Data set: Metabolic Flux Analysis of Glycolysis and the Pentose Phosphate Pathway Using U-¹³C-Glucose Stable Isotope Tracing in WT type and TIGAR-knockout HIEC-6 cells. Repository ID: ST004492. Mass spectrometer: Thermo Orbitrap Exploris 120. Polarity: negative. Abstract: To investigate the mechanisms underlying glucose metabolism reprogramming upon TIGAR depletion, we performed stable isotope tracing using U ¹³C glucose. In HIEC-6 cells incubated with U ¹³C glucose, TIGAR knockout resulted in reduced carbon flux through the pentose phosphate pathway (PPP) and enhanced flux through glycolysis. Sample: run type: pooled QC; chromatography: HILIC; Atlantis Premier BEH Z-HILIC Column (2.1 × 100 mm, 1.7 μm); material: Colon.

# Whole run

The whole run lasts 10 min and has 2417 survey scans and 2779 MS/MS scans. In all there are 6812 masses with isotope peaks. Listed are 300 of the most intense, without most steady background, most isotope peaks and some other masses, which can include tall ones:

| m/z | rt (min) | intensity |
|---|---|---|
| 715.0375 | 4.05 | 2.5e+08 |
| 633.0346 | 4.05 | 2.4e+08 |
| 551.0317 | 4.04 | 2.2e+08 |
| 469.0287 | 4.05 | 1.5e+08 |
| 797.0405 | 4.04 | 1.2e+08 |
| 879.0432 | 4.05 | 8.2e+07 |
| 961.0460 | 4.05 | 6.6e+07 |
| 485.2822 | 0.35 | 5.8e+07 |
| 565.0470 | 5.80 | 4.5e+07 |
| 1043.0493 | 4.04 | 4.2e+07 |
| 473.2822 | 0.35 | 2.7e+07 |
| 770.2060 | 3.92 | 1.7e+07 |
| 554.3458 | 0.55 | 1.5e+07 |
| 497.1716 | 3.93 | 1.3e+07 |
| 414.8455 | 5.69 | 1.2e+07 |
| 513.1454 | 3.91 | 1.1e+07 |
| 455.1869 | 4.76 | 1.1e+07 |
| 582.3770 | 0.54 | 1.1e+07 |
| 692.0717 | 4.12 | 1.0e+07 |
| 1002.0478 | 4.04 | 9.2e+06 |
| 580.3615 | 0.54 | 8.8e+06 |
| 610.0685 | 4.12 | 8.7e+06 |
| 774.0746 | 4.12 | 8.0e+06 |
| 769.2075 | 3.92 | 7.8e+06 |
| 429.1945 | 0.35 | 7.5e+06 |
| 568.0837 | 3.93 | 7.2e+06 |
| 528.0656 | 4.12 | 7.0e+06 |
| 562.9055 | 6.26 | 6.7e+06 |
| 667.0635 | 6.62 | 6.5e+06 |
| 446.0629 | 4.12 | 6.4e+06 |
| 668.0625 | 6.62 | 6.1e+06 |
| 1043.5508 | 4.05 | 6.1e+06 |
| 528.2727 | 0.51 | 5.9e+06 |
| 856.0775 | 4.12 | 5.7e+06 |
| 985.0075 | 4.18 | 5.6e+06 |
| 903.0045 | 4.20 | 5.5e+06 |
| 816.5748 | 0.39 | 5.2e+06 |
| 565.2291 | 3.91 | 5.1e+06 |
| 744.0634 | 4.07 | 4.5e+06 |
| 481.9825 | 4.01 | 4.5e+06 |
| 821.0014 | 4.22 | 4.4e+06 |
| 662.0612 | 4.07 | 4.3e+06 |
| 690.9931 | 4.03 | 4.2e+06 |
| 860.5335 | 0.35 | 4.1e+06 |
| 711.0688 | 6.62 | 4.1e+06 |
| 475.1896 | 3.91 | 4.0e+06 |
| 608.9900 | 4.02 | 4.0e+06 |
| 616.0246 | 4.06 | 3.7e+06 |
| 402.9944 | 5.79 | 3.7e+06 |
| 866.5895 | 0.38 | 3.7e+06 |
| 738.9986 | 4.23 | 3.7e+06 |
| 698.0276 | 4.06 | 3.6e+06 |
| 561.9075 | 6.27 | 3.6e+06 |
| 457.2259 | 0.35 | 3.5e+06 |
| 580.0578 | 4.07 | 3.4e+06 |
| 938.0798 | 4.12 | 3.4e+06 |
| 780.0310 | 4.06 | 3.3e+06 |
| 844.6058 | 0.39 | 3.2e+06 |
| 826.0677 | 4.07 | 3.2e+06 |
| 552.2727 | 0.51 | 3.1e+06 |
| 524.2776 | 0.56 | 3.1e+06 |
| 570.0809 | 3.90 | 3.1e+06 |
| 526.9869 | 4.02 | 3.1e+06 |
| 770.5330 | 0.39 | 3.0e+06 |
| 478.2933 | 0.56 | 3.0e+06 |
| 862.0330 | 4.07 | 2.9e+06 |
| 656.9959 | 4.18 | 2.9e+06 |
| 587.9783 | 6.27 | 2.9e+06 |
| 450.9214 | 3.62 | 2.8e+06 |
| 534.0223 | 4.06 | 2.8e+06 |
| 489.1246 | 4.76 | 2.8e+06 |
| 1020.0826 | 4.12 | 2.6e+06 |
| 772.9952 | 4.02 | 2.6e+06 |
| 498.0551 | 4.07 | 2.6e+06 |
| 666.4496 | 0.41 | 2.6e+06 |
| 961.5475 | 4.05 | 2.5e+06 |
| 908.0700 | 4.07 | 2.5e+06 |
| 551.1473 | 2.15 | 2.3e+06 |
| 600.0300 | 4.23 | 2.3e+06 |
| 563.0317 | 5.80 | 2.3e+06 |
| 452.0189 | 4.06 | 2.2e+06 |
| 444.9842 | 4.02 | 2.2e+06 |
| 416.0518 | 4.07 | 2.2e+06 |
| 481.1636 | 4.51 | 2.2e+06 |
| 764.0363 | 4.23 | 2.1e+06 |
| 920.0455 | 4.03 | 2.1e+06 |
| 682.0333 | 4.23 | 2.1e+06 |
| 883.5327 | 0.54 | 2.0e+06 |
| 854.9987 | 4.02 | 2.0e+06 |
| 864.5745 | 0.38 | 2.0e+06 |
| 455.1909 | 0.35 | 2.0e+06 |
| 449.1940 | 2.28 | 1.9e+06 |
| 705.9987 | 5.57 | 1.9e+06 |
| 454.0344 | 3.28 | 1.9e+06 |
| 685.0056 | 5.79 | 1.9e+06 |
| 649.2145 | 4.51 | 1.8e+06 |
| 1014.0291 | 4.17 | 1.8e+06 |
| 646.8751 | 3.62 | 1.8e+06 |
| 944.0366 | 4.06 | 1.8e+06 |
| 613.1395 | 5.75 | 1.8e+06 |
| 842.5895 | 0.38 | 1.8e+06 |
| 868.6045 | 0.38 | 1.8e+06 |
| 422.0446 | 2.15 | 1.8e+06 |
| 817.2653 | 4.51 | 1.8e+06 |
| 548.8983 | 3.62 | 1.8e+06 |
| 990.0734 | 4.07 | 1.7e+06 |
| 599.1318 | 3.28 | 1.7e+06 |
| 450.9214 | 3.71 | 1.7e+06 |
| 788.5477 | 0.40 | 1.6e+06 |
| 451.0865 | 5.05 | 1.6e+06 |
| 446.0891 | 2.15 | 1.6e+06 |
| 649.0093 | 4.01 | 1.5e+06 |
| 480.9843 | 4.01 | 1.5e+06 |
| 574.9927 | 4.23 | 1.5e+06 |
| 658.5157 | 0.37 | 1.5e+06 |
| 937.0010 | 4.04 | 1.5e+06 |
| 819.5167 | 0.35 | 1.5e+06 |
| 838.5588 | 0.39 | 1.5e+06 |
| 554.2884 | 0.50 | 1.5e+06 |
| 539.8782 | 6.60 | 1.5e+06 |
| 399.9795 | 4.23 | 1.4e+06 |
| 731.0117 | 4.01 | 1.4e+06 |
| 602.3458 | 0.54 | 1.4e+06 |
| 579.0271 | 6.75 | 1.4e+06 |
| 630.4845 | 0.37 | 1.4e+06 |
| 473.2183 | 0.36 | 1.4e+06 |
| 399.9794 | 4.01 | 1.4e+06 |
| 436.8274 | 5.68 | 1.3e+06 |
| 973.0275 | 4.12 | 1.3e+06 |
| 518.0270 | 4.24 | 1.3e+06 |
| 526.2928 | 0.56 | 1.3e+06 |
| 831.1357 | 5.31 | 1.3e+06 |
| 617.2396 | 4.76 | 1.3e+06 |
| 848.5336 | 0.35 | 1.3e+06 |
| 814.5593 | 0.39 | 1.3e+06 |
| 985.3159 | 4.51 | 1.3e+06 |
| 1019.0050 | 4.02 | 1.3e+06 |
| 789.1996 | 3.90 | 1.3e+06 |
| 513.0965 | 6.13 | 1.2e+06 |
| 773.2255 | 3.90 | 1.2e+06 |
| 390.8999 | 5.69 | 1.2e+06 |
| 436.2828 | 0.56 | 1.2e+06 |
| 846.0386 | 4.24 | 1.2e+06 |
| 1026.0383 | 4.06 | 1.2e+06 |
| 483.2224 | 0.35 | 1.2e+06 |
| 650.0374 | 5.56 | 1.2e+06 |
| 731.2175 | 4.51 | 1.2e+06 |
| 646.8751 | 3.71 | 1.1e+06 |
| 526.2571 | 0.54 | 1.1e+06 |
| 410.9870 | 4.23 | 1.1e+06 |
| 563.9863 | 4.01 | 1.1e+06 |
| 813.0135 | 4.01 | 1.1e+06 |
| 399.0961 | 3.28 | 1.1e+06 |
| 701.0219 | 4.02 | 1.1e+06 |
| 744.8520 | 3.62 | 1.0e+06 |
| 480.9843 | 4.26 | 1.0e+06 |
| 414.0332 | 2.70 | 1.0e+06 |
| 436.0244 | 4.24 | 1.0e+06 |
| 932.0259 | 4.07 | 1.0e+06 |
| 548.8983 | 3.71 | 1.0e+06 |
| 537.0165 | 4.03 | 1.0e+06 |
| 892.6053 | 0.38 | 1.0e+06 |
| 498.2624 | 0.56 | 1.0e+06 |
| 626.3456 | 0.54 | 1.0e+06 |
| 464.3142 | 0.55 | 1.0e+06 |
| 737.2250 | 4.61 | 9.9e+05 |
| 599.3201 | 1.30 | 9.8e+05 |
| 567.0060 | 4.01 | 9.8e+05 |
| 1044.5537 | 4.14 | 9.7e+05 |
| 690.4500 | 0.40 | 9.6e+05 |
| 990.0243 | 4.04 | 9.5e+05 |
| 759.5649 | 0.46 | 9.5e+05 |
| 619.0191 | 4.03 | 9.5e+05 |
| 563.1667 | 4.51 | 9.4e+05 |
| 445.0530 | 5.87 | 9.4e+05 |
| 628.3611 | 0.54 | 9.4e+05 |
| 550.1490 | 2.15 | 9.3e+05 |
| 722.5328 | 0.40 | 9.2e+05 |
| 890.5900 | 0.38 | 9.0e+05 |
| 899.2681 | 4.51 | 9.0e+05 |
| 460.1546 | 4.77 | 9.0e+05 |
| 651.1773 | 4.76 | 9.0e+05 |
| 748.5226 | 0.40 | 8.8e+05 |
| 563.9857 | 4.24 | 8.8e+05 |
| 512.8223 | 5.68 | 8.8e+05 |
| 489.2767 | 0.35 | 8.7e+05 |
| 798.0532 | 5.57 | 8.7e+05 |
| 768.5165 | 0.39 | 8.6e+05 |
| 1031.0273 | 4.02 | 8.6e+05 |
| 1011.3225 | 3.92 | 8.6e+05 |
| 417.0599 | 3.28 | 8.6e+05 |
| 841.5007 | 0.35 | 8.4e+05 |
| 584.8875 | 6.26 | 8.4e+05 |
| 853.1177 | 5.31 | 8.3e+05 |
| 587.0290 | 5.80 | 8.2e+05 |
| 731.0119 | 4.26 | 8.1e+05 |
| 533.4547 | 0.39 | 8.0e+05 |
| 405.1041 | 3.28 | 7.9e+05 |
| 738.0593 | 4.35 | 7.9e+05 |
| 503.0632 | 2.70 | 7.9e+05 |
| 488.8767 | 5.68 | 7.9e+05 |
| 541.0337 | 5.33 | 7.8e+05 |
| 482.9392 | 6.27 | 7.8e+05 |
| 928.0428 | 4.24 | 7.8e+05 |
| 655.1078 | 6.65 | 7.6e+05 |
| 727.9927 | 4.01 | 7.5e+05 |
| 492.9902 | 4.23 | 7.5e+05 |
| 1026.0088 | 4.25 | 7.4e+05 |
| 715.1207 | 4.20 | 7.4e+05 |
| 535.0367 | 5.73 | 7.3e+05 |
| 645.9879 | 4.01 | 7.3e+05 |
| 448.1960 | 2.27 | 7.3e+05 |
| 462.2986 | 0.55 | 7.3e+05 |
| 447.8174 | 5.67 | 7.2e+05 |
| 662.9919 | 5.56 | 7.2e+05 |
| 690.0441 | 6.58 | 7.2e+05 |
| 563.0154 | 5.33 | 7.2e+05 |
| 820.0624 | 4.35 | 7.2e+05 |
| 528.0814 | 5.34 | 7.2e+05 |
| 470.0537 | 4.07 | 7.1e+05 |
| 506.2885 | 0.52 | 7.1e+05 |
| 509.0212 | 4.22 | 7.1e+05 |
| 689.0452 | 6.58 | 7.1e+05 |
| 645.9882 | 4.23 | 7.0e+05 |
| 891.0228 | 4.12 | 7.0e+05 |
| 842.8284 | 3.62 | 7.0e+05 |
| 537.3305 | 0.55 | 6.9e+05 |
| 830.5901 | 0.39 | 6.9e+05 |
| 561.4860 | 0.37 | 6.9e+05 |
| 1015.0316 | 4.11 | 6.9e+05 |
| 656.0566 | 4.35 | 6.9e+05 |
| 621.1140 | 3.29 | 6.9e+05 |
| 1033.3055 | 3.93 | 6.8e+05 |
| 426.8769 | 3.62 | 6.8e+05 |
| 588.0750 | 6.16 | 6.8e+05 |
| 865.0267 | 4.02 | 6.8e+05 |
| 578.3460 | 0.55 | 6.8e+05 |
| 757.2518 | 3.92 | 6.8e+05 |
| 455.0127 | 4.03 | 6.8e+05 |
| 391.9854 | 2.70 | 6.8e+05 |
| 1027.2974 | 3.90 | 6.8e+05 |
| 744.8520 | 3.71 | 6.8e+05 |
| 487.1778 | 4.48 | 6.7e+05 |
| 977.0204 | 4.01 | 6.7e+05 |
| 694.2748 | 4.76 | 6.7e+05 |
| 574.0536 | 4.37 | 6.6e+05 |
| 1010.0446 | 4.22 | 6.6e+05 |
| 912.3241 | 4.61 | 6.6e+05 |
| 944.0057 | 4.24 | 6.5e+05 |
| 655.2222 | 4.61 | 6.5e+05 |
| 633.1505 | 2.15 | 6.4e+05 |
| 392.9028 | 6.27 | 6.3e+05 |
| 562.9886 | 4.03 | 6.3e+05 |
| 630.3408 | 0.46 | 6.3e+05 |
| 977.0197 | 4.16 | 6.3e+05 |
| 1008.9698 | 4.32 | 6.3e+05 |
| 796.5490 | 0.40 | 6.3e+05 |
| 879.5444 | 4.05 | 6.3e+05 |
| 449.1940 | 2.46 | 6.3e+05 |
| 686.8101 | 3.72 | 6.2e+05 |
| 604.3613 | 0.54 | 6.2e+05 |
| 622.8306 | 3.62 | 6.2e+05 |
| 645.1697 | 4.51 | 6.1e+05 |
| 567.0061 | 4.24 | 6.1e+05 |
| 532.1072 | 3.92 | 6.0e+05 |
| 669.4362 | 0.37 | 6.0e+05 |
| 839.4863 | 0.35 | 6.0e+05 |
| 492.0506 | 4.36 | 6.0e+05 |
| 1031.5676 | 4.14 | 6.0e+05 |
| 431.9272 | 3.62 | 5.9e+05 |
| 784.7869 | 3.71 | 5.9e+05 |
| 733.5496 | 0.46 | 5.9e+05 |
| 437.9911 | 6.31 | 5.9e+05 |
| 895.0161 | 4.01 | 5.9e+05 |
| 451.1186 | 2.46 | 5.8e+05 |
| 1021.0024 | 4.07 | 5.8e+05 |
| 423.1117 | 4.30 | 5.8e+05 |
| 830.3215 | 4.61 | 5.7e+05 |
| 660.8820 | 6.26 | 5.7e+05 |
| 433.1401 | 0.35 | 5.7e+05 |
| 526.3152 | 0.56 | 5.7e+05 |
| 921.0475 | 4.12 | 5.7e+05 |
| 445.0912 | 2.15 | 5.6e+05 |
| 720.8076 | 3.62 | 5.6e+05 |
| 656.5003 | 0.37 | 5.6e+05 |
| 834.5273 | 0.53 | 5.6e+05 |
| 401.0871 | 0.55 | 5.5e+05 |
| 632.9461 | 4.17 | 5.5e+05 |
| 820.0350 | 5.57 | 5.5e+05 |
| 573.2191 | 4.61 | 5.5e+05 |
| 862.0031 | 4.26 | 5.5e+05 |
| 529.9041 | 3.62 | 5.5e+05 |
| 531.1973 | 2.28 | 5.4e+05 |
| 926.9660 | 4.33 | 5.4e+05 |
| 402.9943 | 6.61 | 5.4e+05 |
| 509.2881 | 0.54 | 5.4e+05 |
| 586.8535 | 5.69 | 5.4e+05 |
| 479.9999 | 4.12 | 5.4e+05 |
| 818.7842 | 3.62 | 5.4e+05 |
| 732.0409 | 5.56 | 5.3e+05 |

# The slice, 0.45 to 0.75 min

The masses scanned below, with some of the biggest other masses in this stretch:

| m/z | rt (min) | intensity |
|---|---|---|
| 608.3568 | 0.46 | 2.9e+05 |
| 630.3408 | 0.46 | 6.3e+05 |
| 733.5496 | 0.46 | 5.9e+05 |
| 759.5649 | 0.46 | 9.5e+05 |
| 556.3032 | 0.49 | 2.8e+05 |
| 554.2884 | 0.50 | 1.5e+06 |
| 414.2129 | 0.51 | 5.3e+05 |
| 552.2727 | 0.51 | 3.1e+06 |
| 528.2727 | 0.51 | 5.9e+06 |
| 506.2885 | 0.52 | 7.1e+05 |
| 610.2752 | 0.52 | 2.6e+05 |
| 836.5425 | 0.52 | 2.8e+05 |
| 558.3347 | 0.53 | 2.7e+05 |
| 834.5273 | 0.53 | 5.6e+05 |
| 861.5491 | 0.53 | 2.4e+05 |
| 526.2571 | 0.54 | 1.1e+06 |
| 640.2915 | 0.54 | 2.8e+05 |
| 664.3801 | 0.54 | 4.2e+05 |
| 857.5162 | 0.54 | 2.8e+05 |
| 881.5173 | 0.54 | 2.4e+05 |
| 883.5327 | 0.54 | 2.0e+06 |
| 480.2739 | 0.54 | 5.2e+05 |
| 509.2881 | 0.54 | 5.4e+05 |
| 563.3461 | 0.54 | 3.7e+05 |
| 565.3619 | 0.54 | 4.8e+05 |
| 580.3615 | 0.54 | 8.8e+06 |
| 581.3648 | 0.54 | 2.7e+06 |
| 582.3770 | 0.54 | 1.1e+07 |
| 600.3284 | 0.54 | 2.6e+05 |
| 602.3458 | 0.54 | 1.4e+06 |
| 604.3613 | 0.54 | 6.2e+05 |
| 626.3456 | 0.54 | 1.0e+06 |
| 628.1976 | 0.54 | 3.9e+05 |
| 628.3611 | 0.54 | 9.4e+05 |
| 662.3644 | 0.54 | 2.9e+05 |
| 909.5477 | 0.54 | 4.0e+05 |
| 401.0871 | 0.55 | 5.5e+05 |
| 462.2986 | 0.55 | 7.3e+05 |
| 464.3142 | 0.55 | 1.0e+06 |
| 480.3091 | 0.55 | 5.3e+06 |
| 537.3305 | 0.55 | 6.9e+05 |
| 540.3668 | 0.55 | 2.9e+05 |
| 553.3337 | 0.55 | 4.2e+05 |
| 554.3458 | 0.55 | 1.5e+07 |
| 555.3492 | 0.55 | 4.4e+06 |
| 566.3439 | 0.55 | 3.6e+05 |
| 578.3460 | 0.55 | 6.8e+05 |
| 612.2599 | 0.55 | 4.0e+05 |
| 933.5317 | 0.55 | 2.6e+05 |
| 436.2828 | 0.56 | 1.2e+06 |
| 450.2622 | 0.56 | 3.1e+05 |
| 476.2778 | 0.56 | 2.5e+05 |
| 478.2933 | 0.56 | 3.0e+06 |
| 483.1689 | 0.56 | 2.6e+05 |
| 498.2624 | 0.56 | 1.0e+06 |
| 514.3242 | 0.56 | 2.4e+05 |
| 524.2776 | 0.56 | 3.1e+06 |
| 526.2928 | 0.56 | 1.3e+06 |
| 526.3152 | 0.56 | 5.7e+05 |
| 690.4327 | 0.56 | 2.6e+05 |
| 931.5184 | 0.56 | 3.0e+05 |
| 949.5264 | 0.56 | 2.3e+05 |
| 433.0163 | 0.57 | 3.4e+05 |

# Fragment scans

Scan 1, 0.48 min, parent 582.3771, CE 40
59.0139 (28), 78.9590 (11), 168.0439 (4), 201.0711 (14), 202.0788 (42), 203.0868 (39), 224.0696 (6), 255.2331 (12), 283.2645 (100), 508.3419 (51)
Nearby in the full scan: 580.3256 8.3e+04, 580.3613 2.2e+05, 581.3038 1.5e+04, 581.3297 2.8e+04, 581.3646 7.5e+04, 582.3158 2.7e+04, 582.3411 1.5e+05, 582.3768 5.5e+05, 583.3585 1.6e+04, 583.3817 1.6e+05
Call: Level 3: C26H54NO7P | [M+CH3COO]- | LPC 18:0 or isomer. Branching and the place of the chain on the backbone are not determined.
Annotated peaks: m/z 78.9590 O3P- | m/z 168.0439 C4H11NO4P- | m/z 224.0696 C7H15NO5P- | m/z 283.2645 C18H35O2- | m/z 508.3419 C25H51NO7P- (loss of C3H6O2)

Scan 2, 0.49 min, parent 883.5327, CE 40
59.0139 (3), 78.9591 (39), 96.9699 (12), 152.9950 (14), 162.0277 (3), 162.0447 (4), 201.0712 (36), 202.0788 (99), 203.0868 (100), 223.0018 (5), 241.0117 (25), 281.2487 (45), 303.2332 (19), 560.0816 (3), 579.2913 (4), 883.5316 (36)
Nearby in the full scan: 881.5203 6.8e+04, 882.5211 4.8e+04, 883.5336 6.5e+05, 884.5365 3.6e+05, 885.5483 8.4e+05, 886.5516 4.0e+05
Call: Fragments are those of a phosphatidylinositol. Mass fits PI 18:1_20:4, C47H81O13P, as [M-H]-.
Annotated peaks: m/z 78.9591 O3P- | m/z 96.9699 H2O4P- | m/z 152.9950 C3H6O5P- | m/z 223.0018 C6H8O7P- | m/z 241.0117 C6H10O8P- | m/z 281.2487 C18H33O2- | m/z 303.2332 C20H31O2- | m/z 883.5316 C47H80O13P- precursor

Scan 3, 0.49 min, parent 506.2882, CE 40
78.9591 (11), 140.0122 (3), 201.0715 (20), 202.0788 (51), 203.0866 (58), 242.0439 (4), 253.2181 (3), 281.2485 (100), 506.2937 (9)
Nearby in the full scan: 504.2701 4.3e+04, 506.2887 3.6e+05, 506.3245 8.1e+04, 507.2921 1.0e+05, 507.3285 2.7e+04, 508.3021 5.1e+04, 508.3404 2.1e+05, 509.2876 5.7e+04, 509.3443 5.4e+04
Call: C24H45NO8P-; most likely C24H46NO8P as [M-H]-. No structure assigned. Class: Glycerophospholipids.
Annotated peaks: m/z 78.9591 O3P- | m/z 281.2485 C18H33O2- | m/z 506.2937 C24H45NO8P- precursor
Chance of each structure for C24H46NO8P [M-H]-: CCCCCCCCC=CCCCCCCCC(=O)OCC(COP(=O)(O)OCCN)OC=O (in silico): 9% | CCCCCCCCC=CCCCCCCCC(=O)OC(COC=O)COP(=O)(O)OCCN (in silico): 8% | not listed: 83%

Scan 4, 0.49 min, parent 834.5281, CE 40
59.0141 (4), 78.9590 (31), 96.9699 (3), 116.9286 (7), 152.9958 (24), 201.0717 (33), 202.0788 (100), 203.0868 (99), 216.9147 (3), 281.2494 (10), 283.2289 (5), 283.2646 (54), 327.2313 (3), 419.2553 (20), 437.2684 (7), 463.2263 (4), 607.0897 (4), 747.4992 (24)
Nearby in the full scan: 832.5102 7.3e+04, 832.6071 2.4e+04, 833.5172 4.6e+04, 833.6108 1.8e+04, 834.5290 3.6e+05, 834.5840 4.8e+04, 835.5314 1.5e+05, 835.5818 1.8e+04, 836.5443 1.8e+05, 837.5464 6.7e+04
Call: phosphatidylserine; PS 18:0_22:6; C46H78NO10P; [M-H]-. Double-bond positions are not determined.
Annotated peaks: m/z 78.9590 O3P- | m/z 152.9958 C3H6O5P- | m/z 281.2494 C18H33O2- | m/z 283.2289 C17H31O3- | m/z 283.2646 C18H35O2- | m/z 437.2684 C21H42O7P- | m/z 747.4992 C43H72O8P- (loss of C3H5NO2)

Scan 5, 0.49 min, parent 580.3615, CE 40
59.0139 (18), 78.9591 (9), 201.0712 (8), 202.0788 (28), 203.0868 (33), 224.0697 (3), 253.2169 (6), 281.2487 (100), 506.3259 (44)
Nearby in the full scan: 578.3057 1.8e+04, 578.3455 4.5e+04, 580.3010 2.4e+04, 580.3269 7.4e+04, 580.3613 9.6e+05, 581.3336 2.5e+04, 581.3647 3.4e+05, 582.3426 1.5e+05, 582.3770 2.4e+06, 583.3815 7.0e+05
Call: The ion is C28H55NO9P-. Class: Glycerophospholipids.
Annotated peaks: m/z 59.0139 C2H3O2- | m/z 78.9591 O3P- | m/z 253.2169 C16H29O2- | m/z 281.2487 C18H33O2- | m/z 506.3259 C25H49NO7P- (loss of C3H6O2)

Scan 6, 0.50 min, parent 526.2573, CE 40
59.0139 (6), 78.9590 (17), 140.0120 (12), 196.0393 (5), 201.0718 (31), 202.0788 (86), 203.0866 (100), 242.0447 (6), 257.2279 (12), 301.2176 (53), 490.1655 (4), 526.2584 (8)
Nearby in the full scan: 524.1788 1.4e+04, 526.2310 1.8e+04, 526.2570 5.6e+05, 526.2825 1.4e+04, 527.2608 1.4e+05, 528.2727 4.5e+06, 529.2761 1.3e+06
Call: C26H41NO8P-; most likely C26H42NO8P as [M-H]-. No structure assigned. Class: Glycerophospholipids.
Annotated peaks: m/z 59.0139 C2H3O2- | m/z 78.9590 O3P- | m/z 140.0120 C2H7NO4P- | m/z 257.2279 C19H29- | m/z 301.2176 C20H29O2- | m/z 526.2584 C26H41NO8P- precursor
Chance of each structure for C26H42NO8P [M-H]-: CCC=CCC=CCC=CCC=CCC=CCCCC(=O)OC(COC=O)COP(=O)(O)OCCN (in silico): 9% | CCC=CCC=CCC=CCC=CCC=CCCCC(=O)OCC(COP(=O)(O)OCCN)OC=O (in silico): 7% | not listed: 84%

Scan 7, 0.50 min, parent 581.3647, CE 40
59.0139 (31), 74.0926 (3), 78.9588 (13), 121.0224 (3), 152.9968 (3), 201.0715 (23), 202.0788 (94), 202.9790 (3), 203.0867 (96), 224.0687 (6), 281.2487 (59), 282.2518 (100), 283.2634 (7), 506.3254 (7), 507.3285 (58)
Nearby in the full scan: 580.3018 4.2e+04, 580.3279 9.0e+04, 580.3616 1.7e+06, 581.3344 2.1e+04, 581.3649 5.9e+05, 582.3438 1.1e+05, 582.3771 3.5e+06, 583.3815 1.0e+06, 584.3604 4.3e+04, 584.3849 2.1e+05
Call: The ion is C28H55NO9P-. Class: Glycerophospholipids. What was isolated is the M+1 isotope of that ion.

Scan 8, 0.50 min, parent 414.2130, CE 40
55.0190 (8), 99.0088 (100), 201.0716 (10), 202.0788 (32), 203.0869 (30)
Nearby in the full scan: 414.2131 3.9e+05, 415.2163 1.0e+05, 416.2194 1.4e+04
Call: Level 4: C20H33NO8 | [M-H]-.
Annotated peaks: m/z 55.0190 C3H3O- | m/z 99.0088 C4H3O3-

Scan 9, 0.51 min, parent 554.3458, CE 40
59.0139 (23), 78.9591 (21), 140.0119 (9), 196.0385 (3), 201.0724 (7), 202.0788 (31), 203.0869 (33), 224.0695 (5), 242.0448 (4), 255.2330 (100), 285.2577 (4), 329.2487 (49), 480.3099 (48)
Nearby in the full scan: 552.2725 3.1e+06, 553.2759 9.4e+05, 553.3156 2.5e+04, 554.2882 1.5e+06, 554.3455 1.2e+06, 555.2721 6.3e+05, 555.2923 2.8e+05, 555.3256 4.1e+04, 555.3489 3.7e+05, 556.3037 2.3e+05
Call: The ion is C26H53NO9P-. Class: Glycerophospholipids.
Annotated peaks: m/z 59.0139 C2H3O2- | m/z 78.9591 O3P- | m/z 140.0119 C2H7NO4P- | m/z 224.0695 C7H15NO5P- | m/z 255.2330 C16H31O2- | m/z 480.3099 C23H47NO7P- (loss of C3H6O2)

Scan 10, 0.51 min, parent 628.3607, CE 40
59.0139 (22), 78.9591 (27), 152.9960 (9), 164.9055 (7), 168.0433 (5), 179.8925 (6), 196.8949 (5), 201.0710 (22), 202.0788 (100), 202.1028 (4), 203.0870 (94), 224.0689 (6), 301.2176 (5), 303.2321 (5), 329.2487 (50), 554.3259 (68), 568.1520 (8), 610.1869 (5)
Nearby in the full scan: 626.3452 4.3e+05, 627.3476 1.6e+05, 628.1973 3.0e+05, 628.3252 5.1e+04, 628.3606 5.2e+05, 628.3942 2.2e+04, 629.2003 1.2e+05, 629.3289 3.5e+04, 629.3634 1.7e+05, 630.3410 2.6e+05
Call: Formula candidates: C32H55NO9P-, score 0.71. Top candidate: [M-H]- of C32H56NO9P. Assuming C32H55NO9P-: fragments: 554.3259 C29H49NO7P-, 329.2487 C22H33O2-, 301.2176 C20H29O2-, 224.0689 C7H15NO5P-, 168.0433 C4H11NO4P-, 152.9960 C3H6O5P-, 78.9591 O3P-, 59.0139 C2H3O2-. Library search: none.

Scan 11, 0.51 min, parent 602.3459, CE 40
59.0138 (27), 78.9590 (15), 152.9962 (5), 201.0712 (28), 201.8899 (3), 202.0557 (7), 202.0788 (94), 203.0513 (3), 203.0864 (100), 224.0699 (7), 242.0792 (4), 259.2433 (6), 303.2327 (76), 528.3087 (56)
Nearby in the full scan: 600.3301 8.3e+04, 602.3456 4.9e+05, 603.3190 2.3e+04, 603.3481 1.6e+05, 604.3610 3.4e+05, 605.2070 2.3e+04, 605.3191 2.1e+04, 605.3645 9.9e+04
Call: The ion is C28H54NNaO9P-. Another ion of the same compound would help confirm this.
Annotated peaks: m/z 59.0138 C2H3O2- | m/z 78.9590 O3P- | m/z 259.2433 C19H31- | m/z 303.2327 C20H31O2-

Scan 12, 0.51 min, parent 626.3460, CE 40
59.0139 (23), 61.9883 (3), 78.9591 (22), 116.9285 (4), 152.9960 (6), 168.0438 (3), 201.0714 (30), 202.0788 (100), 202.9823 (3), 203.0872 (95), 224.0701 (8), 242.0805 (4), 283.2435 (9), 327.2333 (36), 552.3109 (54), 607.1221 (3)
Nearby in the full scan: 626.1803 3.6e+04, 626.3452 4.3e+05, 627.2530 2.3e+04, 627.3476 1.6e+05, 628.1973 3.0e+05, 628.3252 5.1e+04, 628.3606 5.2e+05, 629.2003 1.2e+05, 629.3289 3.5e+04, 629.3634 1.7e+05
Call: Formula only (level 4): ion C32H53NO9P-; adduct uncertain.
Annotated peaks: m/z 59.0139 C2H3O2- | m/z 78.9591 O3P- | m/z 152.9960 C3H6O5P- | m/z 224.0701 C7H15NO5P- | m/z 242.0805 C7H17NO6P- | m/z 283.2435 C21H31- | m/z 327.2333 C22H31O2- | m/z 552.3109 C29H47NO7P- (loss of C3H6O2)

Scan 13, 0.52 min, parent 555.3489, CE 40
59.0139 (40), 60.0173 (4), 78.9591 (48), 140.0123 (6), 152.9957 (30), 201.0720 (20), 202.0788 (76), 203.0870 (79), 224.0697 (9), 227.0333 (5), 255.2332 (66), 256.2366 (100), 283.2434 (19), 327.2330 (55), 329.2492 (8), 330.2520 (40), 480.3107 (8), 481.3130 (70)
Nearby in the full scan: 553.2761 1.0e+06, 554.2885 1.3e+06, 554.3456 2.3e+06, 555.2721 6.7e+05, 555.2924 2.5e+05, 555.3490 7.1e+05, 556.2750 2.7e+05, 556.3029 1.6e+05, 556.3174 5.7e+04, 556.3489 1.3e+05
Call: The ion is C26H53NO9P-. Class: Glycerophospholipids. What was isolated is the M+1 isotope of that ion. The spectrum may be mixed.

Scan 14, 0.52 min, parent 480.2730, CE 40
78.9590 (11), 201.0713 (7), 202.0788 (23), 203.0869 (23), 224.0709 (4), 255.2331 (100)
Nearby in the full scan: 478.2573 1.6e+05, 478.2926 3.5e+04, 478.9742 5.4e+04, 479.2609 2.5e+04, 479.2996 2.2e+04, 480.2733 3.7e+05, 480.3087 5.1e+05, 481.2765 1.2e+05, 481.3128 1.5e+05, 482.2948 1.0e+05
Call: C22H43NO8P-; most likely C22H44NO8P as [M-H]-. No structure assigned. Class: Glycerophospholipids. The spectrum may be mixed.
Annotated peaks: m/z 78.9590 O3P- | m/z 224.0709 C14H10NO2- | m/z 255.2331 C16H31O2-
Chance of each structure for C22H44NO8P [M-H]-: CCCCCCCCCCCCCCCC(=O)OCC(COP(=O)(O)OCCN)OC=O (in silico): 10% | 1,2-diheptanoyl-glycero-3-phosphocholine, CCCCCCC(=O)OCC(COP(=O)([O-])OCC[N+](C)(C)C)OC(=O)CCCCCC: 9% | not listed: 81%

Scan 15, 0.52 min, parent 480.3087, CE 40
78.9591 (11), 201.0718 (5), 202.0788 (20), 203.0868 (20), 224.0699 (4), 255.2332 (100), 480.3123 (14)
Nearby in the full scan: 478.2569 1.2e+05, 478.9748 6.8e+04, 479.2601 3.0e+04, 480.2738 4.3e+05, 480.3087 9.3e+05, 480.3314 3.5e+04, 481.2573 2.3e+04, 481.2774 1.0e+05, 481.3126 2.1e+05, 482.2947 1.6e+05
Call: C23H47NO7P-; most likely C23H48NO7P as [M-H]-. No structure assigned. Class: Glycerophospholipids.
Annotated peaks: m/z 78.9591 O3P- | m/z 224.0699 C7H15NO5P- | m/z 255.2332 C16H31O2- | m/z 480.3123 C23H47NO7P- precursor

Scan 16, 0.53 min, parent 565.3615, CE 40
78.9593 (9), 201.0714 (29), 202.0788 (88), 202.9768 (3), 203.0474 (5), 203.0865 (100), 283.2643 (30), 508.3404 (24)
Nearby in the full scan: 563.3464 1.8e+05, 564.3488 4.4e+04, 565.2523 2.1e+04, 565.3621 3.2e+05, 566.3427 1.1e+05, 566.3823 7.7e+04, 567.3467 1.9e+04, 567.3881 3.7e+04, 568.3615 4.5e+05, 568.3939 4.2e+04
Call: C27H54N2O8P-; most likely C27H55N2O8P as [M-H]-. No structure assigned.
Annotated peaks: m/z 78.9593 O3P- | m/z 203.0474 C8H12O4P- | m/z 283.2643 C18H35O2- | m/z 508.3404 C25H51NO7P- (loss of C2H3NO)
Chance of each structure for C27H55N2O8P [M-H]-: CCCCCCCCCCCCCCCCCC(=O)OCC(COP(=O)([O-])OCC[N+](C)(C)C)OC(N)=O (in silico): 17% | not listed: 83%

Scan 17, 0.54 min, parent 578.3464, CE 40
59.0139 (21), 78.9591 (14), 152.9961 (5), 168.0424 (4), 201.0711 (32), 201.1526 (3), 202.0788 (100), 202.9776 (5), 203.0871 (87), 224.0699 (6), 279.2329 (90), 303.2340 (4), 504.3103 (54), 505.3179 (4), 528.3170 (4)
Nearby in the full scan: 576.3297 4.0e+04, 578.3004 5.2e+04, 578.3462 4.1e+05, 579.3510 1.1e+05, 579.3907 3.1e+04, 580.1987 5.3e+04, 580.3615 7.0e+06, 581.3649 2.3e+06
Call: Ion formula probably C28H53NO9P-. Class: Glycerophospholipids.
Annotated peaks: m/z 59.0139 C2H3O2- | m/z 78.9591 O3P- | m/z 152.9961 C3H6O5P- | m/z 224.0699 C7H15NO5P- | m/z 279.2329 C18H31O2- | m/z 504.3103 C25H47NO7P- (loss of C3H6O2)

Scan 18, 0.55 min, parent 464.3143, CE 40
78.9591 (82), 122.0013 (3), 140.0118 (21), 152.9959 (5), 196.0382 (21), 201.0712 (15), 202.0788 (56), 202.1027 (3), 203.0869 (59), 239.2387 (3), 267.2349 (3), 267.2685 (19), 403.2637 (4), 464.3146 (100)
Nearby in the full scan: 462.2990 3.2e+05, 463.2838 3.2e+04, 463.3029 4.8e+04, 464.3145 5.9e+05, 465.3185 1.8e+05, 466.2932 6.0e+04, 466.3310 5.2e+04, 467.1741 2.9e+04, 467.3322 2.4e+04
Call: The ion is C23H47NO6P-. Class: Glycerophospholipids.
Annotated peaks: m/z 78.9591 O3P- | m/z 122.0013 C2H5NO3P- | m/z 140.0118 C2H7NO4P- | m/z 152.9959 C3H6O5P- | m/z 196.0382 C5H11NO5P- | m/z 464.3146 C23H47NO6P- precursor

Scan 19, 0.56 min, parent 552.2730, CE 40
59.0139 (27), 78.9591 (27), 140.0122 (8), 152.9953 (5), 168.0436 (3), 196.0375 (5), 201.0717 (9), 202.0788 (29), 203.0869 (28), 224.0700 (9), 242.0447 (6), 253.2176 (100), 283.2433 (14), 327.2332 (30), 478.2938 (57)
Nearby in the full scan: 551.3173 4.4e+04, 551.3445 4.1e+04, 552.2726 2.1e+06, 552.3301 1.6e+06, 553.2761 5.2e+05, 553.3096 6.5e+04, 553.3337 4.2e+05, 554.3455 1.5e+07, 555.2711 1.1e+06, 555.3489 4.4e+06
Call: Formula candidates: C28H43NO8P-, score 0.90. Top candidate: [M-H]- of C28H44NO8P. Assuming C28H43NO8P-: assigned product ions: 327.2332 C22H31O2-, 283.2433 C21H31-, 253.2176 C16H29O2-, 224.0700 C7H15NO5P-, 196.0375 C5H11NO5P-, 152.9953 C3H6O5P-, 140.0122 C2H7NO4P-, 78.9591 O3P-, 59.0139 C2H3O2-. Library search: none.

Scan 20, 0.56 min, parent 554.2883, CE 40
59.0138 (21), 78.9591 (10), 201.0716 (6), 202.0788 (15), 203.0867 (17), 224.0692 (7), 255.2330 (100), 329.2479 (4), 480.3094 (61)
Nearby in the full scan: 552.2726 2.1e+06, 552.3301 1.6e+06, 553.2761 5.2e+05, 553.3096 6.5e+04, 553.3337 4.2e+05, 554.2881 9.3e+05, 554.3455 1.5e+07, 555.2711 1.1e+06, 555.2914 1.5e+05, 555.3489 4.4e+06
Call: Formula candidates: C28H45NO8P-, score 0.70. Top candidate: [M-H]- of C28H46NO8P. Assuming C28H45NO8P-: fragments: 255.2330 C16H31O2-, 224.0692 C7H15NO5P-, 78.9591 O3P-, 59.0138 C2H3O2-. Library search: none. The spectrum may be mixed.

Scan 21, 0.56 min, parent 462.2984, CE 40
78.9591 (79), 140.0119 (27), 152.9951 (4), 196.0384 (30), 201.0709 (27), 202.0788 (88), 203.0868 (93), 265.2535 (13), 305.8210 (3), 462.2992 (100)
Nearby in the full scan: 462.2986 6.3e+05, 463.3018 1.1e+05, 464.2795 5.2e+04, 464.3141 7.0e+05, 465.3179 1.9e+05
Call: C23H45NO6P-; most likely C23H46NO6P as [M-H]-. No structure assigned. Class: Glycerophospholipids.
Annotated peaks: m/z 78.9591 O3P- | m/z 140.0119 C2H7NO4P- | m/z 196.0384 C5H11NO5P- | m/z 265.2535 C18H33O- (loss of C5H12NO5P) | m/z 462.2992 C23H45NO6P- precursor

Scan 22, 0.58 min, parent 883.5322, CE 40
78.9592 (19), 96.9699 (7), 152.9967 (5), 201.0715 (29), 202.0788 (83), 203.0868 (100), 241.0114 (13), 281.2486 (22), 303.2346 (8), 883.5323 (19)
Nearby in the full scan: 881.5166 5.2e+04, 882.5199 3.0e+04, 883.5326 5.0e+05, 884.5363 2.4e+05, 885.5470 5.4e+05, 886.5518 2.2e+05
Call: PI 18:1_20:4, C47H81O13P, [M-H]-; phosphatidylinositol by its class-specific fragments. Double-bond positions are not determined.
Annotated peaks: m/z 78.9592 O3P- | m/z 96.9699 H2O4P- | m/z 152.9967 C3H6O5P- | m/z 241.0114 C6H10O8P- | m/z 281.2486 C18H33O2- | m/z 883.5323 C47H80O13P- precursor

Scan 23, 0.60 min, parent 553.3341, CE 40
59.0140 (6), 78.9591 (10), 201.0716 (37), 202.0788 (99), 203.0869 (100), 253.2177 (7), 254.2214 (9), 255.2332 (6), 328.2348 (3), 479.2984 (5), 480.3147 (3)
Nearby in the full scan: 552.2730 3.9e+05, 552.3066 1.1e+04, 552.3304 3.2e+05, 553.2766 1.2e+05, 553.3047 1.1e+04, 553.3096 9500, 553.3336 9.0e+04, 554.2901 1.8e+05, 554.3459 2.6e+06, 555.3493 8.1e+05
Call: Ion formula probably C26H51NO9P-. Class: Glycerophospholipids. What was isolated is the M+1 isotope of that ion. The spectrum may be mixed.

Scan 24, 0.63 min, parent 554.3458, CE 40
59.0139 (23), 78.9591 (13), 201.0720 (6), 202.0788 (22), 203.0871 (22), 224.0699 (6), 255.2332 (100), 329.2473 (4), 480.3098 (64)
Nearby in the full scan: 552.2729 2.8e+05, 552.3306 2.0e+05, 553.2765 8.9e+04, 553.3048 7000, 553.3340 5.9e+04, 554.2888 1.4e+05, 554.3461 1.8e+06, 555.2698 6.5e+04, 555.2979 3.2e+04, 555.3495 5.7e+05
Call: The ion is C26H53NO9P-. Class: Glycerophospholipids.
Annotated peaks: m/z 59.0139 C2H3O2- | m/z 78.9591 O3P- | m/z 224.0699 C7H15NO5P- | m/z 255.2332 C16H31O2- | m/z 480.3098 C23H47NO7P- (loss of C3H6O2)

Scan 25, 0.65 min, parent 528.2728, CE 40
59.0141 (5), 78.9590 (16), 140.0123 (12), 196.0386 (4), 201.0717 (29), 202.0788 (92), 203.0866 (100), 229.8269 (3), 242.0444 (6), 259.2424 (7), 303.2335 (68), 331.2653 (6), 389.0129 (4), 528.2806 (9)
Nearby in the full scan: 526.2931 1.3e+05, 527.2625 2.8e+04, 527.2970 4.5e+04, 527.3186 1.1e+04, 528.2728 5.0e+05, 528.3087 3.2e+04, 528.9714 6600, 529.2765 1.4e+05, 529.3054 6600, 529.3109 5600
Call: Ion formula probably C26H43NO8P-.
Annotated peaks: m/z 59.0141 C2H3O2- | m/z 78.9590 O3P- | m/z 140.0123 C2H7NO4P- | m/z 196.0386 C5H11NO5P- | m/z 242.0444 C6H13NO7P- | m/z 259.2424 C19H31- | m/z 303.2335 C20H31O2- | m/z 331.2653 C22H35O2- (loss of C4H8NO6P)
Chance of each structure for C26H44NO8P [M-H]-: CCCCCC=CCC=CCC=CCC=CCCCC(=O)OC(COC=O)COP(=O)(O)OCCN (in silico): 13% | CCCCCC=CCC=CCC=CCC=CCCCC(=O)OCC(COP(=O)(O)OCCN)OC=O (in silico): 3% | not listed: 84%

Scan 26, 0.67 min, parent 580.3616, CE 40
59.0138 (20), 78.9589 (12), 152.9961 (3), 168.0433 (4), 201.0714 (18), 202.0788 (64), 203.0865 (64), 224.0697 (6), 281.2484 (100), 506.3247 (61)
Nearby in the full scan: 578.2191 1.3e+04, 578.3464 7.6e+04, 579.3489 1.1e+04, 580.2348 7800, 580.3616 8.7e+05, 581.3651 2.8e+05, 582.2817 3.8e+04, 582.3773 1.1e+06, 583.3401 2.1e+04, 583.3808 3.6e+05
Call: The ion is C28H55NO9P-.
Annotated peaks: m/z 59.0138 C2H3O2- | m/z 78.9589 O3P- | m/z 224.0697 C7H15NO5P- | m/z 281.2484 C18H33O2- | m/z 506.3247 C25H49NO7P- (loss of C3H6O2)

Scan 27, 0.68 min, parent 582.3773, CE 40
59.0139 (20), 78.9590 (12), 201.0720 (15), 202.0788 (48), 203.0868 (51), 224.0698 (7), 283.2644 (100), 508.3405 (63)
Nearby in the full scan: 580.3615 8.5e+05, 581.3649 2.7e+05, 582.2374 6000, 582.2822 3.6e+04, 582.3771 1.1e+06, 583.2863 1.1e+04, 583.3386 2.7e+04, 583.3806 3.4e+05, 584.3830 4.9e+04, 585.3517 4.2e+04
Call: Level 3: C26H54NO7P | [M+CH3COO]- | LPC 18:0 or isomer. Compound class: lysophosphatidylcholine.
Annotated peaks: m/z 78.9590 O3P- | m/z 224.0698 C7H15NO5P- | m/z 283.2644 C18H35O2- | m/z 508.3405 C25H51NO7P- (loss of C3H6O2)

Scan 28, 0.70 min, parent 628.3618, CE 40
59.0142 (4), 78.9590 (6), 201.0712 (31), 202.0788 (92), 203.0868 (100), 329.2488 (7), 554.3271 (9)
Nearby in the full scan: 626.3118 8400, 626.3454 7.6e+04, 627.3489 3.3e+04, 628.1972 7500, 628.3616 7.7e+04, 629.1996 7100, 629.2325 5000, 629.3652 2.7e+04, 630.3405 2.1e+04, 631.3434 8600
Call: Level 4: C32H56NO9P | [M-H]-.
Annotated peaks: m/z 59.0142 C2H3O2- | m/z 78.9590 O3P- | m/z 329.2488 C22H33O2- | m/z 554.3271 C29H49NO7P- (loss of C3H6O2)

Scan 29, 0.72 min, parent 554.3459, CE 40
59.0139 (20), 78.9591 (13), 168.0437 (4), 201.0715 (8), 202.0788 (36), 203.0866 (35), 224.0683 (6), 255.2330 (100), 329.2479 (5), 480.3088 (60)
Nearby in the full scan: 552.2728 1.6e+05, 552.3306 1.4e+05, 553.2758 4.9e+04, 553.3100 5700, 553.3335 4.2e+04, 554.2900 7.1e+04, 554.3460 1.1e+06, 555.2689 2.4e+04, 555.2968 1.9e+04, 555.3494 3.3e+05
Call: The ion is C26H53NO9P-. Class: Glycerophospholipids.
Annotated peaks: m/z 59.0139 C2H3O2- | m/z 78.9591 O3P- | m/z 168.0437 C4H11NO4P- | m/z 255.2330 C16H31O2- | m/z 480.3088 C23H47NO7P- (loss of C3H6O2)

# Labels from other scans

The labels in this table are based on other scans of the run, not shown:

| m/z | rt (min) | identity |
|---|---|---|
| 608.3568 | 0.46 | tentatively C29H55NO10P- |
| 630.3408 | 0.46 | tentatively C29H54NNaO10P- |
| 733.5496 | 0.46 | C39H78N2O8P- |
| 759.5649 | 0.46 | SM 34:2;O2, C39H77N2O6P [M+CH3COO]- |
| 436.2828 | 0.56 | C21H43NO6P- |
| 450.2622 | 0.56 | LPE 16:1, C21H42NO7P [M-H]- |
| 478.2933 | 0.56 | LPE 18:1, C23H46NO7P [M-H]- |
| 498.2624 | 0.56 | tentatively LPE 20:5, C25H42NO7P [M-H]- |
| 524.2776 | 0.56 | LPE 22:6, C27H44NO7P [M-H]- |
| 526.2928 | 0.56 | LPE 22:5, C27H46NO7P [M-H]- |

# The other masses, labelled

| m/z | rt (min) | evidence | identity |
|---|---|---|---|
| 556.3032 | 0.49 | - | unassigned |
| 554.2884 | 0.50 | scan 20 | unassigned |
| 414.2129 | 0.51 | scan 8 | probably C20H33NO8 [M-H]- |
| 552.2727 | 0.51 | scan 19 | unassigned |
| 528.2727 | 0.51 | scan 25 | tentatively C26H43NO8P- |
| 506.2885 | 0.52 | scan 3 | probably C24H46NO8P [M-H]- |
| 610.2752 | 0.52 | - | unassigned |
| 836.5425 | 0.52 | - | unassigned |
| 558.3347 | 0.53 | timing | probably [M+Cl]- of the molecule that gives 582.3770 (tentatively LPC 18:0 or an isomer) |
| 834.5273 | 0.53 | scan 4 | PS 18:0_22:6, C46H78NO10P [M-H]- |
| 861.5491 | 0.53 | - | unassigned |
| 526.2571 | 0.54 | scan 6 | probably C26H42NO8P [M-H]- |
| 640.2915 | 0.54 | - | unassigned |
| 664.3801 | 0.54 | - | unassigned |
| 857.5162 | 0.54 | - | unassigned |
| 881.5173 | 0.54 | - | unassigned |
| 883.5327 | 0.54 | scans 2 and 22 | PI 18:1_20:4, C47H81O13P [M-H]- |
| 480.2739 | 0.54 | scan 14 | probably C22H44NO8P [M-H]- (the spectrum may be mixed) |
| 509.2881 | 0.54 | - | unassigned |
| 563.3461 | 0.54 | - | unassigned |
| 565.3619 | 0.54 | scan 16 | probably C27H55N2O8P [M-H]- |
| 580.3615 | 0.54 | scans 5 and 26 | C28H55NO9P- |
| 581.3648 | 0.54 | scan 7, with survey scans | probably an isotope peak of 580.3615 |
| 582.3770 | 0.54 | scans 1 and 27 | tentatively LPC 18:0 or an isomer, C26H54NO7P [M+CH3COO]- |
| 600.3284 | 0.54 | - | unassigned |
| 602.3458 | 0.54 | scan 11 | probably C28H54NNaO9P- |
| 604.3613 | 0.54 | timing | probably [M-H+CH3COONa]- of the molecule that gives 582.3770 (tentatively LPC 18:0 or an isomer) |
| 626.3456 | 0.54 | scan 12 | C32H53NO9P- |
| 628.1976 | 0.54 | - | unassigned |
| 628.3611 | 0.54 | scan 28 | probably C32H56NO9P [M-H]- |
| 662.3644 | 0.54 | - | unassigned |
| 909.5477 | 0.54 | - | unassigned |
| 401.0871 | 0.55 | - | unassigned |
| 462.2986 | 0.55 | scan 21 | probably C23H46NO6P [M-H]- |
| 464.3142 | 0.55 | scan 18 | C23H47NO6P- |
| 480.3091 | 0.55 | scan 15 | probably C23H48NO7P [M-H]- |
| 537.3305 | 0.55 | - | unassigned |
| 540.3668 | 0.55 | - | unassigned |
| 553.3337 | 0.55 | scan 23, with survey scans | probably an isotope peak of 552.3304 |
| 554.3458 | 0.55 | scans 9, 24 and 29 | C26H53NO9P- |
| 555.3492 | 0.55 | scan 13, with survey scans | probably an isotope peak of 554.3458 |
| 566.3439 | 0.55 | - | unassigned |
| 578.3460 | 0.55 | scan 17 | tentatively C28H53NO9P- |
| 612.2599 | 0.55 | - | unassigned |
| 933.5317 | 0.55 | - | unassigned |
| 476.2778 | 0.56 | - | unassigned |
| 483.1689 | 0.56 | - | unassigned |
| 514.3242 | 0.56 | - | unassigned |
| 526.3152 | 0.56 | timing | probably [M+HCOO]- of the molecule that gives 480.3091 (C23H48NO7P) |
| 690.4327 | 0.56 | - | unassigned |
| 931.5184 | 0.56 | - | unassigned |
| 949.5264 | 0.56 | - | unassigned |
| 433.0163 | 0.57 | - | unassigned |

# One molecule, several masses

- At 0.54 min, 3 masses probably come from one molecule, tentatively LPC 18:0 or an isomer (C26H54NO7P): 582.3770 [M+CH3COO]-, 558.3347 [M+Cl]- and 604.3613 [M-H+CH3COONa]-.
- At 0.55 min, 2 masses probably come from one molecule, C23H48NO7P: 480.3091 [M-H]- and 526.3152 [M+HCOO]-.